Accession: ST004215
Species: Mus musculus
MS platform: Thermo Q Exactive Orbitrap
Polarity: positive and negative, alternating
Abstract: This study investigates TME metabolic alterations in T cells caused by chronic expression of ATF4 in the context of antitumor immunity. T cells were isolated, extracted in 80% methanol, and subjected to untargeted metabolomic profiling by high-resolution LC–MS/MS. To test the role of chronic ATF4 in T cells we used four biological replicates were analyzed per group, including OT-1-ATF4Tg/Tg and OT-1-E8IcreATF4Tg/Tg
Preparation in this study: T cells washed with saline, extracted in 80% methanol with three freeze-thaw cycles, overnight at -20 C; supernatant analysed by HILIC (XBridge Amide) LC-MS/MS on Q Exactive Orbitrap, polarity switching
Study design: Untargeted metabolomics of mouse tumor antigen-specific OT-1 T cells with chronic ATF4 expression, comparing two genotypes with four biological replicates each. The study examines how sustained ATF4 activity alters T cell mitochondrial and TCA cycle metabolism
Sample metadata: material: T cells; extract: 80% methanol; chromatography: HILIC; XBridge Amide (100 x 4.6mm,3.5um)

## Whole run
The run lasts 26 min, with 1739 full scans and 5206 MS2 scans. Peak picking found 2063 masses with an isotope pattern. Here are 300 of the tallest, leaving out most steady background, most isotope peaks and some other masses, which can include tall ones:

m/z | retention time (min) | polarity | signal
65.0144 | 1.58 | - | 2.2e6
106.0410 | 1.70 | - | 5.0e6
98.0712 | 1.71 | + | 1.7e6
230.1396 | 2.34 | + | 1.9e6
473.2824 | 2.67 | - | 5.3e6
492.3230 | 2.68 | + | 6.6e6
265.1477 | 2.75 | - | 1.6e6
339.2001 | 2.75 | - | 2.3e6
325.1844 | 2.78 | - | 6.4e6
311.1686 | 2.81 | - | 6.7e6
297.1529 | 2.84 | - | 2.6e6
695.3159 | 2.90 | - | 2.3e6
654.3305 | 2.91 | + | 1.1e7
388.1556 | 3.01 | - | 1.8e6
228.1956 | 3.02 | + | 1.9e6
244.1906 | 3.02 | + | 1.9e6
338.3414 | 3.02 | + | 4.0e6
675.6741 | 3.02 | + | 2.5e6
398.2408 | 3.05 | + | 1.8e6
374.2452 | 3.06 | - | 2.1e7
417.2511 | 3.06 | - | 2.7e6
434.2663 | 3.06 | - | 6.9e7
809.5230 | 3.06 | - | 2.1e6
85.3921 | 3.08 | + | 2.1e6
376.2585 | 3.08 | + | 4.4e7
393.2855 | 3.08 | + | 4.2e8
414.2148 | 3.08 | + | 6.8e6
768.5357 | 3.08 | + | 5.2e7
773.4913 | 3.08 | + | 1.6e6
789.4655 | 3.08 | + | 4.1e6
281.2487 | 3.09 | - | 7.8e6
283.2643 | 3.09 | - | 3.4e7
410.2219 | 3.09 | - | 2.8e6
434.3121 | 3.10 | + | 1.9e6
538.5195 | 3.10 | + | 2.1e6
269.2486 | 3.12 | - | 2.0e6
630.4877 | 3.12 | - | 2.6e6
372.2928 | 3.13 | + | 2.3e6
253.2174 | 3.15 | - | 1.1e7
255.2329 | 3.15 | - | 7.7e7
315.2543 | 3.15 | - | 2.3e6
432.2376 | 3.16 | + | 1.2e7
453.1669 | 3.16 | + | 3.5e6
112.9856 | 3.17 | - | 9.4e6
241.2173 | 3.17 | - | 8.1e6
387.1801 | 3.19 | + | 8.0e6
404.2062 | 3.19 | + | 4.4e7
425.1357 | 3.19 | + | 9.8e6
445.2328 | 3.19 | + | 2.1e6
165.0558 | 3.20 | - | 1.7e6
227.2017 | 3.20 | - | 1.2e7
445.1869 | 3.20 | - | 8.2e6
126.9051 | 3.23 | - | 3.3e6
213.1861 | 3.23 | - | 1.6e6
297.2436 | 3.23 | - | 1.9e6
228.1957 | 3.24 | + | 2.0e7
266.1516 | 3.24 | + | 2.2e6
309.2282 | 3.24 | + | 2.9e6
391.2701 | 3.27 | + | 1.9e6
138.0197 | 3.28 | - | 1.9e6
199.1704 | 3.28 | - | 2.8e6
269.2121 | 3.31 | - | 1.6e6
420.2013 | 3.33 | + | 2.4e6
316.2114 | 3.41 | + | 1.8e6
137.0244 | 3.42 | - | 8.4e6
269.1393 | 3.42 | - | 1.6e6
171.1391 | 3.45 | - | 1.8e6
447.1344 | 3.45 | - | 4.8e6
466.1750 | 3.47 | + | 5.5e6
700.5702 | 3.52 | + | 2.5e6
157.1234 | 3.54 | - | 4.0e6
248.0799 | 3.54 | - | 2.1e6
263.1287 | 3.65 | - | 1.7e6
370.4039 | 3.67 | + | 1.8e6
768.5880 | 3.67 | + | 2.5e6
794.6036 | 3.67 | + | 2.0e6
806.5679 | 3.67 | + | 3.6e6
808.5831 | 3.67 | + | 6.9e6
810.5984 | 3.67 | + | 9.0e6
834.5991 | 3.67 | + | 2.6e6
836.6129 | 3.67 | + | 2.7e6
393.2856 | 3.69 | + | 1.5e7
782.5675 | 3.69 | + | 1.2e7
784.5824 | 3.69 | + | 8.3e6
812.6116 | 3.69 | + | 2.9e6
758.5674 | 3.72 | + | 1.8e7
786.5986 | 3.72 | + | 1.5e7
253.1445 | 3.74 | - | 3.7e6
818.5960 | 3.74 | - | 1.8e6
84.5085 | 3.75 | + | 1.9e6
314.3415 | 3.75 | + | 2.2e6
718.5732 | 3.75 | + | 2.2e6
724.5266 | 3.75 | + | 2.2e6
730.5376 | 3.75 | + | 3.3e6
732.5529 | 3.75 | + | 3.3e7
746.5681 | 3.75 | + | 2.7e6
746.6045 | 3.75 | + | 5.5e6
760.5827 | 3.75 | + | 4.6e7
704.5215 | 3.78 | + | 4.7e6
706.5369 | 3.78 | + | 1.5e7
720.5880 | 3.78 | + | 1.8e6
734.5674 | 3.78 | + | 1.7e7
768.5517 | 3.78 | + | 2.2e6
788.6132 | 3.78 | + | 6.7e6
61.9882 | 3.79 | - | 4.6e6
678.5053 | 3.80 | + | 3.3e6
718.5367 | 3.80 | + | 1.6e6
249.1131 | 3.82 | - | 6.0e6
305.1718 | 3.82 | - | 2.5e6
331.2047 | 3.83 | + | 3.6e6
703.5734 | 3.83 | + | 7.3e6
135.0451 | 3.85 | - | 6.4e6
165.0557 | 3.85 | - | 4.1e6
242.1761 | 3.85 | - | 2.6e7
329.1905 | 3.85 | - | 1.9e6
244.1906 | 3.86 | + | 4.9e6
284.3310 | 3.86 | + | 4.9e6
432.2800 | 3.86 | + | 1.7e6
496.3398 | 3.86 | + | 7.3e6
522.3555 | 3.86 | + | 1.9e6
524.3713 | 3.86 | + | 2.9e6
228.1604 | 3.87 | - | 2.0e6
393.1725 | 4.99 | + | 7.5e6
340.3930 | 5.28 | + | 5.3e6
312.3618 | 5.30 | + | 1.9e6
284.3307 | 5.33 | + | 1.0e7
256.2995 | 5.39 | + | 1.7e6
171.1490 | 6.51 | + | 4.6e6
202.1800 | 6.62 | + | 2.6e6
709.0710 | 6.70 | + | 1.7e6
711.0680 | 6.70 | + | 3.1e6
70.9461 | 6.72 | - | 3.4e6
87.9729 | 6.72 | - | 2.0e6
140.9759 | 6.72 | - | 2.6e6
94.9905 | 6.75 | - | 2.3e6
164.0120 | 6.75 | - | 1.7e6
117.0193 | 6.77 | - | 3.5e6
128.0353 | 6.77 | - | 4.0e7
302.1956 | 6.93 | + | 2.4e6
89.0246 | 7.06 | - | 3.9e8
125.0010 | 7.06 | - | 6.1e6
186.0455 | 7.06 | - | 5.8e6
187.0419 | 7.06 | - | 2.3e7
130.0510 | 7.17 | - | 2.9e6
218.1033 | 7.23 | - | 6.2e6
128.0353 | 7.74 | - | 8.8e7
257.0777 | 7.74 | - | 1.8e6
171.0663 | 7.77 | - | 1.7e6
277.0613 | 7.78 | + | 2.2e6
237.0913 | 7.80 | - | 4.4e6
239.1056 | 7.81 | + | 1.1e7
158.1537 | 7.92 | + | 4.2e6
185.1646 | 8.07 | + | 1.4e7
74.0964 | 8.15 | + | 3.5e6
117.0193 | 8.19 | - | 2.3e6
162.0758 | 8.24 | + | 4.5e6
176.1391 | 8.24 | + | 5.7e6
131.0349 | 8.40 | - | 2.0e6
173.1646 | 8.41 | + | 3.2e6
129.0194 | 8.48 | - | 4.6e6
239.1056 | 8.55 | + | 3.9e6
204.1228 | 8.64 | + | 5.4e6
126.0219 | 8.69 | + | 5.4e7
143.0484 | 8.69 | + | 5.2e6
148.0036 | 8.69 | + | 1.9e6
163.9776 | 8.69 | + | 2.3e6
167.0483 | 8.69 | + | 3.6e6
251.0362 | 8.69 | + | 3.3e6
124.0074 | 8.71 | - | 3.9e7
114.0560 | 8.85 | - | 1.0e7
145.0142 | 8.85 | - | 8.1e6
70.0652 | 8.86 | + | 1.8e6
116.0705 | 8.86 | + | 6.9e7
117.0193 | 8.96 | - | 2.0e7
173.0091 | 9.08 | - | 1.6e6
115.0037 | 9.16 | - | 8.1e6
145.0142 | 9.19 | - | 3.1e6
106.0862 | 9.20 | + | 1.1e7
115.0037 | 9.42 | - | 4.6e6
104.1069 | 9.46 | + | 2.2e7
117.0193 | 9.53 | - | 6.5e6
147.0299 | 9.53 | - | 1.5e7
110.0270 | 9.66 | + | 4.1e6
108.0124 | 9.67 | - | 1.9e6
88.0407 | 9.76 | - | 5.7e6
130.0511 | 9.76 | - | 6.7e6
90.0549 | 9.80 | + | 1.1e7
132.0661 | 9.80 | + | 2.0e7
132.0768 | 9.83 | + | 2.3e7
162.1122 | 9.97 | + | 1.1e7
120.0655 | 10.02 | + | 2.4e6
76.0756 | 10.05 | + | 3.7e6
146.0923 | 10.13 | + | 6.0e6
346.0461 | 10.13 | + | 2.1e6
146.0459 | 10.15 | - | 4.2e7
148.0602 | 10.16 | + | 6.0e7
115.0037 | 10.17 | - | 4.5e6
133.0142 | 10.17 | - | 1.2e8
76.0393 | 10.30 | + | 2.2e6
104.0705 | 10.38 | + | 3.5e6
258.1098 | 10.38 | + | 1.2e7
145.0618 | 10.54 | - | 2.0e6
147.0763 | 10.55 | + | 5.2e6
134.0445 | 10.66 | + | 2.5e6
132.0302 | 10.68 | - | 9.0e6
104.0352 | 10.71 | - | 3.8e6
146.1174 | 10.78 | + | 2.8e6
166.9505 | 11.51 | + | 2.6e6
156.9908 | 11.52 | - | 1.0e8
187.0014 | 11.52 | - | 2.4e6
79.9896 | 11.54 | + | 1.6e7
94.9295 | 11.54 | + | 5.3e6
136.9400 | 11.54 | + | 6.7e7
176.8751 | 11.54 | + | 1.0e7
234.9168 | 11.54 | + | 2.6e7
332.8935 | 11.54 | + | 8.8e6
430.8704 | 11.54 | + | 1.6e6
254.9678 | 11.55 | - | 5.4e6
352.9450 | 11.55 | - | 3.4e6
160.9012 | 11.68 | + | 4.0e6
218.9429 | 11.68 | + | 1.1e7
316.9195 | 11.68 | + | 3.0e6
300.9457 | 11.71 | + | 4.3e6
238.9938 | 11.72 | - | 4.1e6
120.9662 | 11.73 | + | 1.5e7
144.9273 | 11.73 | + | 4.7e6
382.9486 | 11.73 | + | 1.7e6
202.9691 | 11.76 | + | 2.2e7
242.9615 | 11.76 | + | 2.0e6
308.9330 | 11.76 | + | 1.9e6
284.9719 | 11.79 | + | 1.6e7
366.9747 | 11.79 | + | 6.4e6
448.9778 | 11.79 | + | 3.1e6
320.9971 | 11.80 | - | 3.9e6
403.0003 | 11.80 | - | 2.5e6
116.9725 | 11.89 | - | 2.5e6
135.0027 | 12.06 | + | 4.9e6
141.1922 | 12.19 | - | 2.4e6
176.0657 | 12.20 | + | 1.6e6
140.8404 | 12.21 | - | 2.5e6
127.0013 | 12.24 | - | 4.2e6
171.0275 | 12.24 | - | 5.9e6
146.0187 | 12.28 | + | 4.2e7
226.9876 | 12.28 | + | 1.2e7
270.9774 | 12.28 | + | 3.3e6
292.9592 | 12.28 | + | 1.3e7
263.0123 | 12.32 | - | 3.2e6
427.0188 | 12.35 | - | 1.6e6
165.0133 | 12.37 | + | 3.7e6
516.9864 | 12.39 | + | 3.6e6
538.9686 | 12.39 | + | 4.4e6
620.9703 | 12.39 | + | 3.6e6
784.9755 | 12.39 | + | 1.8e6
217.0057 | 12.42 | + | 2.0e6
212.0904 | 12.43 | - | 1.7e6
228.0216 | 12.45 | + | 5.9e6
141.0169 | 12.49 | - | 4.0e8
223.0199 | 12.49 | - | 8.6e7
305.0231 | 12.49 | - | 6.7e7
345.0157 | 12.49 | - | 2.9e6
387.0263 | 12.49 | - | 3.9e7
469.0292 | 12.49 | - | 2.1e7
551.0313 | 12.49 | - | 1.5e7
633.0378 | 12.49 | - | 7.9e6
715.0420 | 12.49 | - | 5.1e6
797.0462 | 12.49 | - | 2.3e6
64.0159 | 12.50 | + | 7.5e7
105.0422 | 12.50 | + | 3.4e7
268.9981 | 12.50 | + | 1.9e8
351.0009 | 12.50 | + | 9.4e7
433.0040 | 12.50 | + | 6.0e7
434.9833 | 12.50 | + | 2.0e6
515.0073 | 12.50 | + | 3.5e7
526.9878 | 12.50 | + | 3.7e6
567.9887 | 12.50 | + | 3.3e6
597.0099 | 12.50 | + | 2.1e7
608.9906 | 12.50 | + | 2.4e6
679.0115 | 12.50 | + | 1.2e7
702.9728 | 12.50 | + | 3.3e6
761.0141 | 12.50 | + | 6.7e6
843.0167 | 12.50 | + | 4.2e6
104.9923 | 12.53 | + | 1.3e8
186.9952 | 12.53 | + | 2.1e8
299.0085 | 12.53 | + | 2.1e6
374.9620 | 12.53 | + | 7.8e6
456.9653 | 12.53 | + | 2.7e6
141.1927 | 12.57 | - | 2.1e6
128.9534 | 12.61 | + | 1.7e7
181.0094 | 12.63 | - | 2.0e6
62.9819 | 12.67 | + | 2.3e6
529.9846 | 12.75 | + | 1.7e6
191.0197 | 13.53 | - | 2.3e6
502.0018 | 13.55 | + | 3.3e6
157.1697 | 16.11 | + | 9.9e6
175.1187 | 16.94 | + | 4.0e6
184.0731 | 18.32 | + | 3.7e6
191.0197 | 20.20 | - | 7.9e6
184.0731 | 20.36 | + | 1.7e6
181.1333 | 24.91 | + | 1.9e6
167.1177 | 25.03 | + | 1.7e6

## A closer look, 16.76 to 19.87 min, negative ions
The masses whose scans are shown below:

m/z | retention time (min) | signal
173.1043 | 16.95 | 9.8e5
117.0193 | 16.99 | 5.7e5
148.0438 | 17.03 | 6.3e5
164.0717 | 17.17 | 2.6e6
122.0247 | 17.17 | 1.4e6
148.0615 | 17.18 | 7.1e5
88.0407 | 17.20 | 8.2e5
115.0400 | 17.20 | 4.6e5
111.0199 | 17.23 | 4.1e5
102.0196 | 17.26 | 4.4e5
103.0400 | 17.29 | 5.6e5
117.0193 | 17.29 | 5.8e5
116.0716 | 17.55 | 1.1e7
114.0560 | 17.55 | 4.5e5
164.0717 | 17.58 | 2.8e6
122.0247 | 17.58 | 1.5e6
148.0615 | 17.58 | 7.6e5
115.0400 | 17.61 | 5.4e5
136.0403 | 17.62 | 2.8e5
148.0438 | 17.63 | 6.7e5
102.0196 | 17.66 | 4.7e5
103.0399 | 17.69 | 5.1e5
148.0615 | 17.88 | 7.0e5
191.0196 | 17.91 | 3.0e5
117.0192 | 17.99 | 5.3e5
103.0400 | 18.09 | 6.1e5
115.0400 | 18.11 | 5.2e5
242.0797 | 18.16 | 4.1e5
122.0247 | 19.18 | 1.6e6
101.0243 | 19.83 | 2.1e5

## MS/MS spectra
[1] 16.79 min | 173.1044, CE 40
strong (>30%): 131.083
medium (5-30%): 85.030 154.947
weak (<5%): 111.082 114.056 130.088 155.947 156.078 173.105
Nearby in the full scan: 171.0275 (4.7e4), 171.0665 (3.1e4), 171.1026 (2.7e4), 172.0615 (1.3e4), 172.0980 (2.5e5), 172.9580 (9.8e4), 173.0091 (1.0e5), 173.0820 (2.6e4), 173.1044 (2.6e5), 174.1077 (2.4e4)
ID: Likely Arginine, NC(N)=NCCCC(N)C(=O)O (C6H14N4O2, [M-H]-). Estimated probability 0.89. Class: Carboxylic acids and derivatives.
Assigned peaks: 85.030: C4H5O2- (loss of C2H8N4); 131.083: C5H11N2O2- (loss of CH2N2); 173.105: C6H13N4O2- (precursor)
Possible structures for C6H14N4O2 [M-H]- (probability): Arginine, NC(N)=NCCCC(N)C(=O)O: 0.89; none of these: 0.11

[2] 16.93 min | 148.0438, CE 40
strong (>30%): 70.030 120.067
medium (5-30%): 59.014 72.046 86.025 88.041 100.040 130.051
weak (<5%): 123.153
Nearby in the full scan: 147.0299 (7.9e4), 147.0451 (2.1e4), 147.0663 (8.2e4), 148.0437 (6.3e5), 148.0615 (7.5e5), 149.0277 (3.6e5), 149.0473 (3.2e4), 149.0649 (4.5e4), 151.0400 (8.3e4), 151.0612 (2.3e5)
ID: The ion is C5H10NO2S-. Estimated probability 0.94. Class: Carboxylic acids and derivatives. The spectrum may be mixed.
Assigned peaks: 59.014: C2H3O2- (loss of C3H7NS); 70.030: C3H4NO- (loss of C2H6OS); 72.046: C3H6NO- (loss of C2H4OS); 86.025: C3H4NO2- (loss of C2H6S); 88.041: C3H6NO2- (loss of C2H4S); 100.040: C4H6NO2- (loss of CH4S)

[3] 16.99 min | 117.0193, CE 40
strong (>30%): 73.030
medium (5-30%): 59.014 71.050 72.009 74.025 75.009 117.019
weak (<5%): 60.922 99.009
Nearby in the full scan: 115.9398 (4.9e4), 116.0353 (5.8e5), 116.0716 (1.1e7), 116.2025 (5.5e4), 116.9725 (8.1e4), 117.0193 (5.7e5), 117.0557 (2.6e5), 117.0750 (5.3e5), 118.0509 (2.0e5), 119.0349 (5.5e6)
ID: [M-H]- of C4H6O4; best candidate, uncertain: Succinic acid, O=C(O)CCC(=O)O. Estimated probability 0.56. The spectrum may be mixed.
Assigned peaks: 59.014: C2H3O2- (loss of C2H2O2); 73.030: C3H5O2- (loss of CO2); 75.009: C2H3O3- (loss of C2H2O); 99.009: C4H3O3- (loss of H2O); 117.019: C4H5O4- (precursor)
Possible structures for C4H6O4 [M-H]- (probability): Succinic acid, O=C(O)CCC(=O)O: 0.56; none of these: 0.44

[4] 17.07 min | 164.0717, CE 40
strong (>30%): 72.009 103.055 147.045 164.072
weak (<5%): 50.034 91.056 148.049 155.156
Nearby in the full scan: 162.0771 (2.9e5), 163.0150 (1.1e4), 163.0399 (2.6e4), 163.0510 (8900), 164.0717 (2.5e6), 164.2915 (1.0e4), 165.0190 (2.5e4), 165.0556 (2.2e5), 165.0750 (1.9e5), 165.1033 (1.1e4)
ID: Likely Phenylalanine, NC(Cc1ccccc1)C(=O)O (C9H11NO2, [M-H]-). Estimated probability 0.74. Class: Carboxylic acids and derivatives.
Assigned peaks: 72.009: C2H2NO2- (loss of C7H8); 91.056: C7H7- (piece *Cc1ccccc1); 103.055: C8H7- (loss of CH3NO2); 147.045: C9H7O2- (loss of NH3); 164.072: C9H10NO2- (precursor)
Possible structures for C9H11NO2 [M-H]- (probability): Phenylalanine, NC(Cc1ccccc1)C(=O)O: 0.74; none of these: 0.26

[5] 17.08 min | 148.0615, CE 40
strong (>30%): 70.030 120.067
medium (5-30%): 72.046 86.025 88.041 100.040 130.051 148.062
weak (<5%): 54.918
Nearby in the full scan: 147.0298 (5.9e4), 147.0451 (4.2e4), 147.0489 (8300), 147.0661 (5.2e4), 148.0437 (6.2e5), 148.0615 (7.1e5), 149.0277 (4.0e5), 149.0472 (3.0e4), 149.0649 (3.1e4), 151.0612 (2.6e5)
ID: The ion is C5H10NO4-. Estimated probability 1.00.
Assigned peaks: 70.030: C3H4NO- (loss of C2H6O3); 72.046: C3H6NO- (loss of C2H4O3); 86.025: C3H4NO2- (loss of C2H6O2); 88.041: C3H6NO2- (loss of C2H4O2); 100.040: C4H6NO2- (loss of CH4O2); 120.067: C4H10NO3- (loss of CO); 130.051: C5H8NO3- (loss of H2O); 148.062: C5H10NO4- (precursor)

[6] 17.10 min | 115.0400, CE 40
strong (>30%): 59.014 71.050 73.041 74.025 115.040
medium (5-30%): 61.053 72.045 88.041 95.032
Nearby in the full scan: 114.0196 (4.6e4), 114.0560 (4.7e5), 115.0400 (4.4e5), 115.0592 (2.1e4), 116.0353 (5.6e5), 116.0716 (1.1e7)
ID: The ion is C5H7O3-.

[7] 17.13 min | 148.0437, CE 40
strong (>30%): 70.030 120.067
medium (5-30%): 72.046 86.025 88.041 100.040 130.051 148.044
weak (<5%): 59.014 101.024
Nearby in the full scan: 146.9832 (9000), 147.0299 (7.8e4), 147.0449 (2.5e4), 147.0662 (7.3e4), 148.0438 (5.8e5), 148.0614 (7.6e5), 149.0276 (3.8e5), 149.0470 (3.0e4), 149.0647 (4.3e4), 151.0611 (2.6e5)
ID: The ion is C5H10NO2S-. Estimated probability 0.94. Class: Carboxylic acids and derivatives. The spectrum may be mixed.
Assigned peaks: 59.014: C2H3O2- (loss of C3H7NS); 70.030: C3H4NO- (loss of C2H6OS); 72.046: C3H6NO- (loss of C2H4OS); 86.025: C3H4NO2- (loss of C2H6S); 88.041: C3H6NO2- (loss of C2H4S); 100.040: C4H6NO2- (loss of CH4S); 148.044: C5H10NO2S- (precursor)

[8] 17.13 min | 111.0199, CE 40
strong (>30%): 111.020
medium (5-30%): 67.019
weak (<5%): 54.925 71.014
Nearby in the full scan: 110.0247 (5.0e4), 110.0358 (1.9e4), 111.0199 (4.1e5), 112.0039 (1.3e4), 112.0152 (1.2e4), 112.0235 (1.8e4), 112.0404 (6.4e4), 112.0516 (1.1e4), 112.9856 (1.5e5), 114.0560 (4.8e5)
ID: The ion is C4H3N2O2-.

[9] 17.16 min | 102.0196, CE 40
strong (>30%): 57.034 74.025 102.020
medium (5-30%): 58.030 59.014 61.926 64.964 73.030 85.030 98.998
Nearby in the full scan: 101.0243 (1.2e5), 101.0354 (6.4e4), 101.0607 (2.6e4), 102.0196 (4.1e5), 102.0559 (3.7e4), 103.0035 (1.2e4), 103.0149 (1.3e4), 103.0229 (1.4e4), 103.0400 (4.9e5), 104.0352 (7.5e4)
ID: The ion is C3H4NO3-.

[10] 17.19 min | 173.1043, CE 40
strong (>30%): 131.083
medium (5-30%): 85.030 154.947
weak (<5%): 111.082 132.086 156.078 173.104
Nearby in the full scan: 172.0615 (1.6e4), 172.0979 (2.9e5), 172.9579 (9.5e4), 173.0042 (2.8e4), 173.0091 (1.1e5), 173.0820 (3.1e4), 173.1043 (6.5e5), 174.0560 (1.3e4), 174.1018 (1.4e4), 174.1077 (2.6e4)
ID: Likely Arginine, NC(N)=NCCCC(N)C(=O)O (C6H14N4O2, [M-H]-). Estimated probability 0.89. Class: Carboxylic acids and derivatives.
Assigned peaks: 85.030: C4H5O2- (loss of C2H8N4); 131.083: C5H11N2O2- (loss of CH2N2); 173.104: C6H13N4O2- (precursor)
Possible structures for C6H14N4O2 [M-H]- (probability): Arginine, NC(N)=NCCCC(N)C(=O)O: 0.89; none of these: 0.11

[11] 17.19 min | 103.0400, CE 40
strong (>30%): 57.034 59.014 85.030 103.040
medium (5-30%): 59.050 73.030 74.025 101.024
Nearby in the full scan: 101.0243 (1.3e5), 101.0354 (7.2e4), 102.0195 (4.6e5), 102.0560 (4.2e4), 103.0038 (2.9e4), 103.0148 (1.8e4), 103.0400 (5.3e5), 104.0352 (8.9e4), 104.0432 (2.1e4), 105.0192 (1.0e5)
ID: The ion is C4H7O3-. Estimated probability 1.00.
Assigned peaks: 57.034: C3H5O- (loss of CH2O2); 59.014: C2H3O2- (loss of C2H4O); 59.050: C3H7O- (loss of CO2); 73.030: C3H5O2- (loss of CH2O); 85.030: C4H5O2- (loss of H2O); 103.040: C4H7O3- (precursor)

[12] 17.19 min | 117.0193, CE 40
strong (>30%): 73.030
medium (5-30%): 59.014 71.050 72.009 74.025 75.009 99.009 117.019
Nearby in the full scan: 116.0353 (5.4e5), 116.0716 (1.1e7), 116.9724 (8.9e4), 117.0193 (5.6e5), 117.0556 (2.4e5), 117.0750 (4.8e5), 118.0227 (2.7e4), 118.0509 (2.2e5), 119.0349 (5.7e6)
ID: [M-H]- of C4H6O4; best candidate, uncertain: Succinic acid, O=C(O)CCC(=O)O. Estimated probability 0.56. The spectrum may be mixed.
Assigned peaks: 59.014: C2H3O2- (loss of C2H2O2); 73.030: C3H5O2- (loss of CO2); 75.009: C2H3O3- (loss of C2H2O); 99.009: C4H3O3- (loss of H2O); 117.019: C4H5O4- (precursor)
Possible structures for C4H6O4 [M-H]- (probability): Succinic acid, O=C(O)CCC(=O)O: 0.56; none of these: 0.44

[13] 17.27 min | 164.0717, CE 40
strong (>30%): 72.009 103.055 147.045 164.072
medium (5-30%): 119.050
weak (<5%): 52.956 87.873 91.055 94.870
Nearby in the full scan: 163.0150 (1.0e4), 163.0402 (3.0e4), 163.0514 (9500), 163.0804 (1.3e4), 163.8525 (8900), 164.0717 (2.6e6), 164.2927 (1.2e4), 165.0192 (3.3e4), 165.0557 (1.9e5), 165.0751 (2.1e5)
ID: Likely Phenylalanine, NC(Cc1ccccc1)C(=O)O (C9H11NO2, [M-H]-). Estimated probability 0.73. Class: Carboxylic acids and derivatives.
Assigned peaks: 72.009: C2H2NO2- (loss of C7H8); 103.055: C8H7- (loss of CH3NO2); 119.050: C8H7O- (loss of CH3NO); 147.045: C9H7O2- (loss of NH3); 164.072: C9H10NO2- (precursor)
Possible structures for C9H11NO2 [M-H]- (probability): Phenylalanine, NC(Cc1ccccc1)C(=O)O: 0.73; none of these: 0.27

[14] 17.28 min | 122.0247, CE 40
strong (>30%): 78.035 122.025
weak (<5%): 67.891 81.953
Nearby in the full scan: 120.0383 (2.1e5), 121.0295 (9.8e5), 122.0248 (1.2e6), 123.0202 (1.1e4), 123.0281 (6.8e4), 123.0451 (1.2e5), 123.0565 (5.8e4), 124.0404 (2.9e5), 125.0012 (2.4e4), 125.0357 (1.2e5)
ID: Likely formula C6H5NO2 ([M-H]-, ion C6H4NO2-). Estimated probability 0.98.
Assigned peaks: 78.035: C5H4N- (loss of CO2); 122.025: C6H4NO2- (precursor)
Possible structures for C6H5NO2 [M-H]- (probability): nicotinic acid, O=C(O)c1cccnc1: 0.41; Isonicotinic acid, O=C(O)c1ccncc1: 0.08; none of these: 0.51

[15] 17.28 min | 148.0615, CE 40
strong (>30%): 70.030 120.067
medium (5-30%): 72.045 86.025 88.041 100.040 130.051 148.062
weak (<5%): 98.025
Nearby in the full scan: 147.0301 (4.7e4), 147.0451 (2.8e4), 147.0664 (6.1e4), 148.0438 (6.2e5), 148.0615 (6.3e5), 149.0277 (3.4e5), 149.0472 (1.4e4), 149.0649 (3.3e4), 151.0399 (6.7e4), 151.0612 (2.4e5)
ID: The ion is C5H10NO4-. Estimated probability 1.00.
Assigned peaks: 70.030: C3H4NO- (loss of C2H6O3); 72.045: C3H6NO- (loss of C2H4O3); 86.025: C3H4NO2- (loss of C2H6O2); 88.041: C3H6NO2- (loss of C2H4O2); 100.040: C4H6NO2- (loss of CH4O2); 120.067: C4H10NO3- (loss of CO); 130.051: C5H8NO3- (loss of H2O); 148.062: C5H10NO4- (precursor)

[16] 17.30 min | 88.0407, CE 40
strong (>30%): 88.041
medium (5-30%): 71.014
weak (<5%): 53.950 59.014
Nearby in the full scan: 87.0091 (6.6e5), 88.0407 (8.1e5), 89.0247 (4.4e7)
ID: Tentatively beta-Alanine, NCCC(=O)O or a related isomer (C3H7NO2, [M-H]-). Estimated probability 0.50.
Assigned peaks: 59.014: C2H3O2- (loss of CH3N); 71.014: C3H3O2- (loss of NH3); 88.041: C3H6NO2- (precursor)
Possible structures for C3H7NO2 [M-H]- (probability): beta-Alanine, NCCC(=O)O: 0.18; Alanine, CC(N)C(=O)O: 0.18; Lactamide, CC(O)C(N)=O: 0.04; none of these: 0.60

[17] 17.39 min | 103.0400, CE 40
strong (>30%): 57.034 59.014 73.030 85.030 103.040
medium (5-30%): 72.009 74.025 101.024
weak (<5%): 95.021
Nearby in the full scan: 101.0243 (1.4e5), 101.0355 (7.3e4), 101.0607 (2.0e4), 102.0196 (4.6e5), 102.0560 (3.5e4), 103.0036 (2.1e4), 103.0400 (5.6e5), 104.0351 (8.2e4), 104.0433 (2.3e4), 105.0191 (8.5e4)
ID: The ion is C4H7O3-. Estimated probability 1.00.
Assigned peaks: 57.034: C3H5O- (loss of CH2O2); 59.014: C2H3O2- (loss of C2H4O); 73.030: C3H5O2- (loss of CH2O); 85.030: C4H5O2- (loss of H2O); 103.040: C4H7O3- (precursor)

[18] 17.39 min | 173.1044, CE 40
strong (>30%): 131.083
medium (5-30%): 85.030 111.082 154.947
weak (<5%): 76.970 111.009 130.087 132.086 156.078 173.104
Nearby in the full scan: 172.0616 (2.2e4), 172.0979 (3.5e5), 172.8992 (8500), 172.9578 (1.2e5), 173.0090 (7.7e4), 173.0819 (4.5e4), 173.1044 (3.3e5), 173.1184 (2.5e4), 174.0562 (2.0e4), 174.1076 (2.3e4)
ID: Likely formula C6H14N4O2 ([M-H]-, ion C6H13N4O2-). This scan alone may not settle the call. Estimated probability 0.93.
Assigned peaks: 85.030: C4H5O2- (loss of C2H8N4); 131.083: C5H11N2O2- (loss of CH2N2); 173.104: C6H13N4O2- (precursor)
Possible structures for C6H14N4O2 [M-H]- (probability): Arginine, NC(N)=NCCCC(N)C(=O)O: 0.17; 2-amino-4-[carbamimidoyl(methyl)amino]butanoic acid, CN(CCC(N)C(=O)O)C(=N)N: 0.03; none of these: 0.80

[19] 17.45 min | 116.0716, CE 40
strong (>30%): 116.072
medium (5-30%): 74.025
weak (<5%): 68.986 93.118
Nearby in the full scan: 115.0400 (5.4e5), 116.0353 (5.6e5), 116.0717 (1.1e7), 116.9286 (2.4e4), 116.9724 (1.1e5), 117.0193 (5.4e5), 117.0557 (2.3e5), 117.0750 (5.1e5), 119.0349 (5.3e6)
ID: The ion is C5H10NO2-. Estimated probability 0.98.
Assigned peaks: 74.025: C2H4NO2- (loss of C3H6); 116.072: C5H10NO2- (precursor)

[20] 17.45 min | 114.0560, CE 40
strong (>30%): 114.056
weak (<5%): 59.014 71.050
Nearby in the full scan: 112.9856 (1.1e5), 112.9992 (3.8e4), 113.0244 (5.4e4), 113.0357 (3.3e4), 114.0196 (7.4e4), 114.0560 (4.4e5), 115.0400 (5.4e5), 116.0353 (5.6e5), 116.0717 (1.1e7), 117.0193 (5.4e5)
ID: Likely formula C5H9NO2 ([M-H]-, ion C5H8NO2-). Estimated probability 0.90.
Assigned peaks: 59.014: C2H3O2- (loss of C3H5N); 71.050: C4H7O- (loss of HNCO); 114.056: C5H8NO2- (precursor)

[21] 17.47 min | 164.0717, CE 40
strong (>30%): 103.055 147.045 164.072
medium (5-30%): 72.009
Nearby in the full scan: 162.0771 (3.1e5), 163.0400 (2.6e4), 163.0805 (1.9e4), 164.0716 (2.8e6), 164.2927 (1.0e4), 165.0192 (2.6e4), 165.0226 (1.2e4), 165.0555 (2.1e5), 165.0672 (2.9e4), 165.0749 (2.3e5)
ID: Likely Phenylalanine, NC(Cc1ccccc1)C(=O)O (C9H11NO2, [M-H]-). Estimated probability 0.74. Class: Carboxylic acids and derivatives.
Assigned peaks: 72.009: C2H2NO2- (loss of C7H8); 103.055: C8H7- (loss of CH3NO2); 147.045: C9H7O2- (loss of NH3); 164.072: C9H10NO2- (precursor)
Possible structures for C9H11NO2 [M-H]- (probability): Phenylalanine, NC(Cc1ccccc1)C(=O)O: 0.74; none of these: 0.26

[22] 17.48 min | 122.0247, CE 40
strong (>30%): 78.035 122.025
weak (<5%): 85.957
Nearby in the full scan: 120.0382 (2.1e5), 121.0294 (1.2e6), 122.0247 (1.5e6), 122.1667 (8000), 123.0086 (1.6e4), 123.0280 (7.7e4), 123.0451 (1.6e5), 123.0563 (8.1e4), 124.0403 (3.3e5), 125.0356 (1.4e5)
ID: Likely formula C6H5NO2 ([M-H]-, ion C6H4NO2-). This scan alone may not settle the call. Estimated probability 0.92.
Assigned peaks: 78.035: C5H4N- (loss of CO2); 122.025: C6H4NO2- (precursor)
Possible structures for C6H5NO2 [M-H]- (probability): nicotinic acid, O=C(O)c1cccnc1: 0.32; Isonicotinic acid, O=C(O)c1ccncc1: 0.09; none of these: 0.59

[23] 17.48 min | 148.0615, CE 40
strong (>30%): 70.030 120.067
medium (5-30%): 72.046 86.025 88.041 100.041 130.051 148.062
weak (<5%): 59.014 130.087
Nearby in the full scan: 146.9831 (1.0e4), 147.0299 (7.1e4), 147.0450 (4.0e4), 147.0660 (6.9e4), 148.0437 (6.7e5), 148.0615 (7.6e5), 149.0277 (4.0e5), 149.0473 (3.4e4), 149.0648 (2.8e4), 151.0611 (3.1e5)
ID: The ion is C5H10NO4-. Estimated probability 1.00.
Assigned peaks: 59.014: C2H3O2- (loss of C3H7NO2); 70.030: C3H4NO- (loss of C2H6O3); 72.046: C3H6NO- (loss of C2H4O3); 86.025: C3H4NO2- (loss of C2H6O2); 88.041: C3H6NO2- (loss of C2H4O2); 100.041: C4H6NO2- (loss of CH4O2); 120.067: C4H10NO3- (loss of CO); 130.051: C5H8NO3- (loss of H2O); 148.062: C5H10NO4- (precursor)

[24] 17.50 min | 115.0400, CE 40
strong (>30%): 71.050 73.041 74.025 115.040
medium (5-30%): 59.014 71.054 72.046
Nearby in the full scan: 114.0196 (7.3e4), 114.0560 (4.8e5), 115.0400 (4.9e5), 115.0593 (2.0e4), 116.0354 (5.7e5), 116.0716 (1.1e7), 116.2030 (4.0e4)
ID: The ion is C5H7O3-.

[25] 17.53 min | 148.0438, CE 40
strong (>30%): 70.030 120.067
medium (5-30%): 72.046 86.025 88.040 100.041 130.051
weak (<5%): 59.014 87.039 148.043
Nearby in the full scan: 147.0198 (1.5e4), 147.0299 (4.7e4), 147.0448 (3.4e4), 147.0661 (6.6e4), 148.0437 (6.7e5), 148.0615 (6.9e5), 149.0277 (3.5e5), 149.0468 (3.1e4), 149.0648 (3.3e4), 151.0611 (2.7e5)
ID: The ion is C5H10NO2S-. Estimated probability 0.94. Class: Carboxylic acids and derivatives. The spectrum may be mixed.
Assigned peaks: 70.030: C3H4NO- (loss of C2H6OS); 72.046: C3H6NO- (loss of C2H4OS); 86.025: C3H4NO2- (loss of C2H6S); 88.040: C3H6NO2- (loss of C2H4S); 100.041: C4H6NO2- (loss of CH4S); 148.043: C5H10NO2S- (precursor)

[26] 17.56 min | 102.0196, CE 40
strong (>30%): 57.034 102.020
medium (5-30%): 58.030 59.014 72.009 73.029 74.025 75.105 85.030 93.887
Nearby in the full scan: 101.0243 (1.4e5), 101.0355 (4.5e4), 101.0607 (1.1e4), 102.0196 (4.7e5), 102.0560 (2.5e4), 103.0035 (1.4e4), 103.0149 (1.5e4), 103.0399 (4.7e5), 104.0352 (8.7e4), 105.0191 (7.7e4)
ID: The ion is C3H4NO3-.

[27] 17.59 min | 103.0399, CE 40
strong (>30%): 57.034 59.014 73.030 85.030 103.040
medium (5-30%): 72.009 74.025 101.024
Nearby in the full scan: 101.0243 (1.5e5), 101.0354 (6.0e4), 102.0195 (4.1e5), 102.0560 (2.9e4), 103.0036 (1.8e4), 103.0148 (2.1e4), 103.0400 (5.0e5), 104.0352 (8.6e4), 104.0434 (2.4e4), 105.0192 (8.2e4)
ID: The ion is C4H7O3-. Estimated probability 1.00.
Assigned peaks: 57.034: C3H5O- (loss of CH2O2); 59.014: C2H3O2- (loss of C2H4O); 73.030: C3H5O2- (loss of CH2O); 85.030: C4H5O2- (loss of H2O); 103.040: C4H7O3- (precursor)

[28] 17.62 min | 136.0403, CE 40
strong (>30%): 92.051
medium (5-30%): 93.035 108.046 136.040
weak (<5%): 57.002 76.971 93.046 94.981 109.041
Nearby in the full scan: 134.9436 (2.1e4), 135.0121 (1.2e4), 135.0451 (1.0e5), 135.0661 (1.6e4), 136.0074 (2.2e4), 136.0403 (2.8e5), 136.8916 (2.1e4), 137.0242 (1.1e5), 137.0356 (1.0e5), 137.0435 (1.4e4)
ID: Likely formula C7H7NO2 ([M-H]-, ion C7H6NO2-). Estimated probability 0.98.
Assigned peaks: 92.051: C6H6N- (loss of CO2); 93.035: C6H5O- (loss of HNCO); 108.046: C6H6NO- (loss of CO); 136.040: C7H6NO2- (precursor)
Possible structures for C7H7NO2 [M-H]- (probability): 2-Aminobenzoic acid, Nc1ccccc1C(=O)O: 0.05; N-hydroxy-N-phenylformamide, O=CN(O)c1ccccc1: 0.03; 4-aminobenzoic acid, Nc1ccc(C(=O)O)cc1: 0.03; none of these: 0.89

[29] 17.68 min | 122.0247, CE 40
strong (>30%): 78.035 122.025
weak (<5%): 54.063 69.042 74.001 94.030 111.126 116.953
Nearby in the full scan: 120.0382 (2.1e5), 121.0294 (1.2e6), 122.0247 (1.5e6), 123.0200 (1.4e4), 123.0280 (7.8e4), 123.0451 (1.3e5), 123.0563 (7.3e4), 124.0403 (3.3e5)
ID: Likely formula C6H5NO2 ([M-H]-, ion C6H4NO2-). Estimated probability 0.96.
Assigned peaks: 78.035: C5H4N- (loss of CO2); 122.025: C6H4NO2- (precursor)

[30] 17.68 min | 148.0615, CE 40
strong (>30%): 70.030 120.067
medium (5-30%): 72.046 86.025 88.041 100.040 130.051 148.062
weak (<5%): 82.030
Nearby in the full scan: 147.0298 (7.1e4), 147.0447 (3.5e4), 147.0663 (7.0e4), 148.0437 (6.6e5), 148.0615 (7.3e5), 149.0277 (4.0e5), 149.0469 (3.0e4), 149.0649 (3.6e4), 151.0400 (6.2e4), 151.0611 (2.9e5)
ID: The ion is C5H10NO4-. Estimated probability 1.00.
Assigned peaks: 70.030: C3H4NO- (loss of C2H6O3); 72.046: C3H6NO- (loss of C2H4O3); 82.030: C4H4NO-; 86.025: C3H4NO2- (loss of C2H6O2); 88.041: C3H6NO2- (loss of C2H4O2); 100.040: C4H6NO2- (loss of CH4O2); 120.067: C4H10NO3- (loss of CO); 130.051: C5H8NO3- (loss of H2O); 148.062: C5H10NO4- (precursor)

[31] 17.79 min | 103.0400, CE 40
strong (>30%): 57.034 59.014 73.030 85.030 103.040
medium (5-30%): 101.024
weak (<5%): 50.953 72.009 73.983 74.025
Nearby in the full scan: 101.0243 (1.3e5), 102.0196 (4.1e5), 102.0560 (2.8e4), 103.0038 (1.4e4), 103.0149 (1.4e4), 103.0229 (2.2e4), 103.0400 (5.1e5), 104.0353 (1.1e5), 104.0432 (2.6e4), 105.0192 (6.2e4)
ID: The ion is C4H7O3-. Estimated probability 1.00.
Assigned peaks: 57.034: C3H5O- (loss of CH2O2); 59.014: C2H3O2- (loss of C2H4O); 73.030: C3H5O2- (loss of CH2O); 85.030: C4H5O2- (loss of H2O); 103.040: C4H7O3- (precursor)

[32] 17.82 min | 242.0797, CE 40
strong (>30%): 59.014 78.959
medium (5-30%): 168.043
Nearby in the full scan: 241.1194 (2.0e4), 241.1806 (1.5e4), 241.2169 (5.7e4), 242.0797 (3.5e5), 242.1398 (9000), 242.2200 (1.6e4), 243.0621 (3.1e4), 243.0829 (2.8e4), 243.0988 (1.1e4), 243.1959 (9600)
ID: The ion is C7H17NO6P-. Estimated probability 0.95.
Assigned peaks: 59.014: C2H3O2-; 78.959: O3P-; 168.043: C4H11NO4P- (loss of C3H6O2)

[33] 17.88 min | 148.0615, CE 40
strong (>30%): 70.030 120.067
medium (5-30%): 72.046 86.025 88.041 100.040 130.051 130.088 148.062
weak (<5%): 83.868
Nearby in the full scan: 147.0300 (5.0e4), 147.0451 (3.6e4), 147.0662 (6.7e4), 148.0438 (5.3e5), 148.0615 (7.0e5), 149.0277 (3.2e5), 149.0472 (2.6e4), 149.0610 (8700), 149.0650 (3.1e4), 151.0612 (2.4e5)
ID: The ion is C5H10NO4-. Estimated probability 1.00.
Assigned peaks: 70.030: C3H4NO- (loss of C2H6O3); 72.046: C3H6NO- (loss of C2H4O3); 86.025: C3H4NO2- (loss of C2H6O2); 88.041: C3H6NO2- (loss of C2H4O2); 100.040: C4H6NO2- (loss of CH4O2); 120.067: C4H10NO3- (loss of CO); 130.051: C5H8NO3- (loss of H2O); 148.062: C5H10NO4- (precursor)

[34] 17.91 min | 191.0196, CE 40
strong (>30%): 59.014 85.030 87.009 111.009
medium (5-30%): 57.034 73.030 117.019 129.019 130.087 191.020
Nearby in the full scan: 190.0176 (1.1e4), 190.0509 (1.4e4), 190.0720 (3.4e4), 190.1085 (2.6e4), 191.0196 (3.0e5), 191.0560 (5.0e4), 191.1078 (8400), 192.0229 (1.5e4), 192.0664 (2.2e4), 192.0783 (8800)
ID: Putatively Citric acid (C6H8O7, [M-H]-): O=C(O)CC(O)(CC(=O)O)C(=O)O. Class: Carboxylic acids and derivatives.
Assigned peaks: 57.034: C3H5O-; 59.014: C2H3O2- acetate or sugar cross-ring ion; 85.030: C4H5O2-; 87.009: C3H3O3-; 111.009: C5H3O3- (loss of CH4O4); 129.019: C5H5O4- (loss of CH2O3); 191.020: C6H7O7- (precursor)

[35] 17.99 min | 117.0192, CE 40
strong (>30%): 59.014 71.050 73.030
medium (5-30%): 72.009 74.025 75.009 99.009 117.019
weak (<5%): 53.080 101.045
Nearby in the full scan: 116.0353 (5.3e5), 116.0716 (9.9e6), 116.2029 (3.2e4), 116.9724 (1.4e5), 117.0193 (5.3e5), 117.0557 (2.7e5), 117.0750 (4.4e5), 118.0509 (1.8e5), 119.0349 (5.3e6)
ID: The ion is C4H5O4-. Estimated probability 1.00.
Assigned peaks: 59.014: C2H3O2- (loss of C2H2O2); 73.030: C3H5O2- (loss of CO2); 75.009: C2H3O3- (loss of C2H2O); 99.009: C4H3O3- (loss of H2O); 117.019: C4H5O4- (precursor)

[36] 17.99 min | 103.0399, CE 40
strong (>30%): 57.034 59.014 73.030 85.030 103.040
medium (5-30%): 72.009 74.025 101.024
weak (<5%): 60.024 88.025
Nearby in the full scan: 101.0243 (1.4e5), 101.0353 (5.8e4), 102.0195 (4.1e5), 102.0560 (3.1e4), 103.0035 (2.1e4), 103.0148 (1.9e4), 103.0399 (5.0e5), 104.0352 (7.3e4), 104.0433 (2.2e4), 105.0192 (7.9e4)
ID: The ion is C4H7O3-. Estimated probability 1.00.
Assigned peaks: 57.034: C3H5O- (loss of CH2O2); 59.014: C2H3O2- (loss of C2H4O); 73.030: C3H5O2- (loss of CH2O); 85.030: C4H5O2- (loss of H2O); 103.040: C4H7O3- (precursor)

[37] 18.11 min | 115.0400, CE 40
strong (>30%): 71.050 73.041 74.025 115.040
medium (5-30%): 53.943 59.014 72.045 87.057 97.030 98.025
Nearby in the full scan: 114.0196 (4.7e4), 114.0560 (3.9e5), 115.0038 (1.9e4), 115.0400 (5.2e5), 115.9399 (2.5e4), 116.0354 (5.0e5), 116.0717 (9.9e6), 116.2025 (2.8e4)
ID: The ion is C5H7O3-.

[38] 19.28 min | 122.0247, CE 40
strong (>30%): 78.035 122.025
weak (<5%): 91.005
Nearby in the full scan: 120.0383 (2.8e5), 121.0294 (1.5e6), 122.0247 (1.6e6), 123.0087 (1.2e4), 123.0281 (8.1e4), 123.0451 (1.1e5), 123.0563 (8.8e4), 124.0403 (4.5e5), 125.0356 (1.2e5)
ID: Likely formula C6H5NO2 ([M-H]-, ion C6H4NO2-). This scan alone may not settle the call. Estimated probability 0.91.
Assigned peaks: 78.035: C5H4N- (loss of CO2); 122.025: C6H4NO2- (precursor)
Possible structures for C6H5NO2 [M-H]- (probability): nicotinic acid, O=C(O)c1cccnc1: 0.37; Isonicotinic acid, O=C(O)c1ccncc1: 0.09; none of these: 0.54

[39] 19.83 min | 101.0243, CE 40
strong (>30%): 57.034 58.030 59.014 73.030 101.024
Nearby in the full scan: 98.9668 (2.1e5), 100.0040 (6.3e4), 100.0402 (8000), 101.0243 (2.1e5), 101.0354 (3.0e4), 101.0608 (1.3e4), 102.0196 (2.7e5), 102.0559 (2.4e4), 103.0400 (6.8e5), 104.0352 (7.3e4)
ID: The ion is C4H5O3-. Estimated probability 1.00.
Assigned peaks: 57.034: C3H5O- (loss of CO2); 59.014: C2H3O2- (loss of C2H2O); 73.030: C3H5O2- (loss of CO); 101.024: C4H5O3- (precursor)

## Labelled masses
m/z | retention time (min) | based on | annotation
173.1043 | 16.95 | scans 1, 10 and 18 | likely Arginine, C6H14N4O2 [M-H]-
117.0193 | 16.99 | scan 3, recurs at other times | tentatively Succinic acid, C4H6O4 [M-H]- (the spectrum may be mixed) (perhaps background, or a peak's tail)
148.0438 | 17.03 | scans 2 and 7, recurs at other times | C5H10NO2S- (the spectrum may be mixed) (perhaps background, or a peak's tail)
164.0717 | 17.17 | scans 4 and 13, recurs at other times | likely Phenylalanine, C9H11NO2 [M-H]- (perhaps background, or a peak's tail)
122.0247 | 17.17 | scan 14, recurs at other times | probably C6H5NO2 [M-H]- (perhaps background, or a peak's tail)
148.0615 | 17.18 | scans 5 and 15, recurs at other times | C5H10NO4- (perhaps background, or a peak's tail)
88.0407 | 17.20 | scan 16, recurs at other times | tentatively beta-Alanine or an isomer, C3H7NO2 [M-H]- (perhaps background, or a peak's tail)
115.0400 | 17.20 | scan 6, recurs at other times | probably C5H7O3- (perhaps background, or a peak's tail)
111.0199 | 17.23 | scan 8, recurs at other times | probably C4H3N2O2- (perhaps background, or a peak's tail)
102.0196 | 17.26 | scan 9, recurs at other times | probably C3H4NO3- (perhaps background, or a peak's tail)
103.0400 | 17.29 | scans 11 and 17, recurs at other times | C4H7O3- (perhaps background, or a peak's tail)
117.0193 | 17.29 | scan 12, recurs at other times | tentatively Succinic acid, C4H6O4 [M-H]- (the spectrum may be mixed) (perhaps background, or a peak's tail)
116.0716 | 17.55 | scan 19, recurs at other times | C5H10NO2- (perhaps background, or a peak's tail)
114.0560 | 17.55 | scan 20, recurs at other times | probably C5H9NO2 [M-H]- (perhaps background, or a peak's tail)
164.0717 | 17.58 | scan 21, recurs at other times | likely Phenylalanine, C9H11NO2 [M-H]- (perhaps background, or a peak's tail)
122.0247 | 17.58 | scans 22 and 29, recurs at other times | probably C6H5NO2 [M-H]- (perhaps background, or a peak's tail)
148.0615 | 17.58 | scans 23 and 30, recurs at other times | C5H10NO4- (perhaps background, or a peak's tail)
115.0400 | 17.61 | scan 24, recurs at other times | probably C5H7O3- (perhaps background, or a peak's tail)
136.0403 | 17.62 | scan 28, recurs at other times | probably C7H7NO2 [M-H]- (perhaps background, or a peak's tail)
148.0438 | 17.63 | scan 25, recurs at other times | C5H10NO2S- (the spectrum may be mixed) (perhaps background, or a peak's tail)
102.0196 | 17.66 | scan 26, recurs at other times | probably C3H4NO3- (perhaps background, or a peak's tail)
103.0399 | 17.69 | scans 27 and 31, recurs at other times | C4H7O3- (perhaps background, or a peak's tail)
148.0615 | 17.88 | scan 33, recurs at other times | C5H10NO4- (perhaps background, or a peak's tail)
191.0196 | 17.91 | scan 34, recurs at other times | putatively Citric acid, C6H8O7 [M-H]- (perhaps background, or a peak's tail)
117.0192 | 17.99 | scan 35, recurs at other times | C4H5O4- (perhaps background, or a peak's tail)
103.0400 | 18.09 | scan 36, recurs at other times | C4H7O3- (perhaps background, or a peak's tail)
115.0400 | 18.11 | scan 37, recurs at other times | probably C5H7O3- (perhaps background, or a peak's tail)
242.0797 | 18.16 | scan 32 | C7H17NO6P-
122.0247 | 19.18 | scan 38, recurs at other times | probably C6H5NO2 [M-H]- (perhaps background, or a peak's tail)
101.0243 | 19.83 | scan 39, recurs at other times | C4H5O3- (perhaps background, or a peak's tail)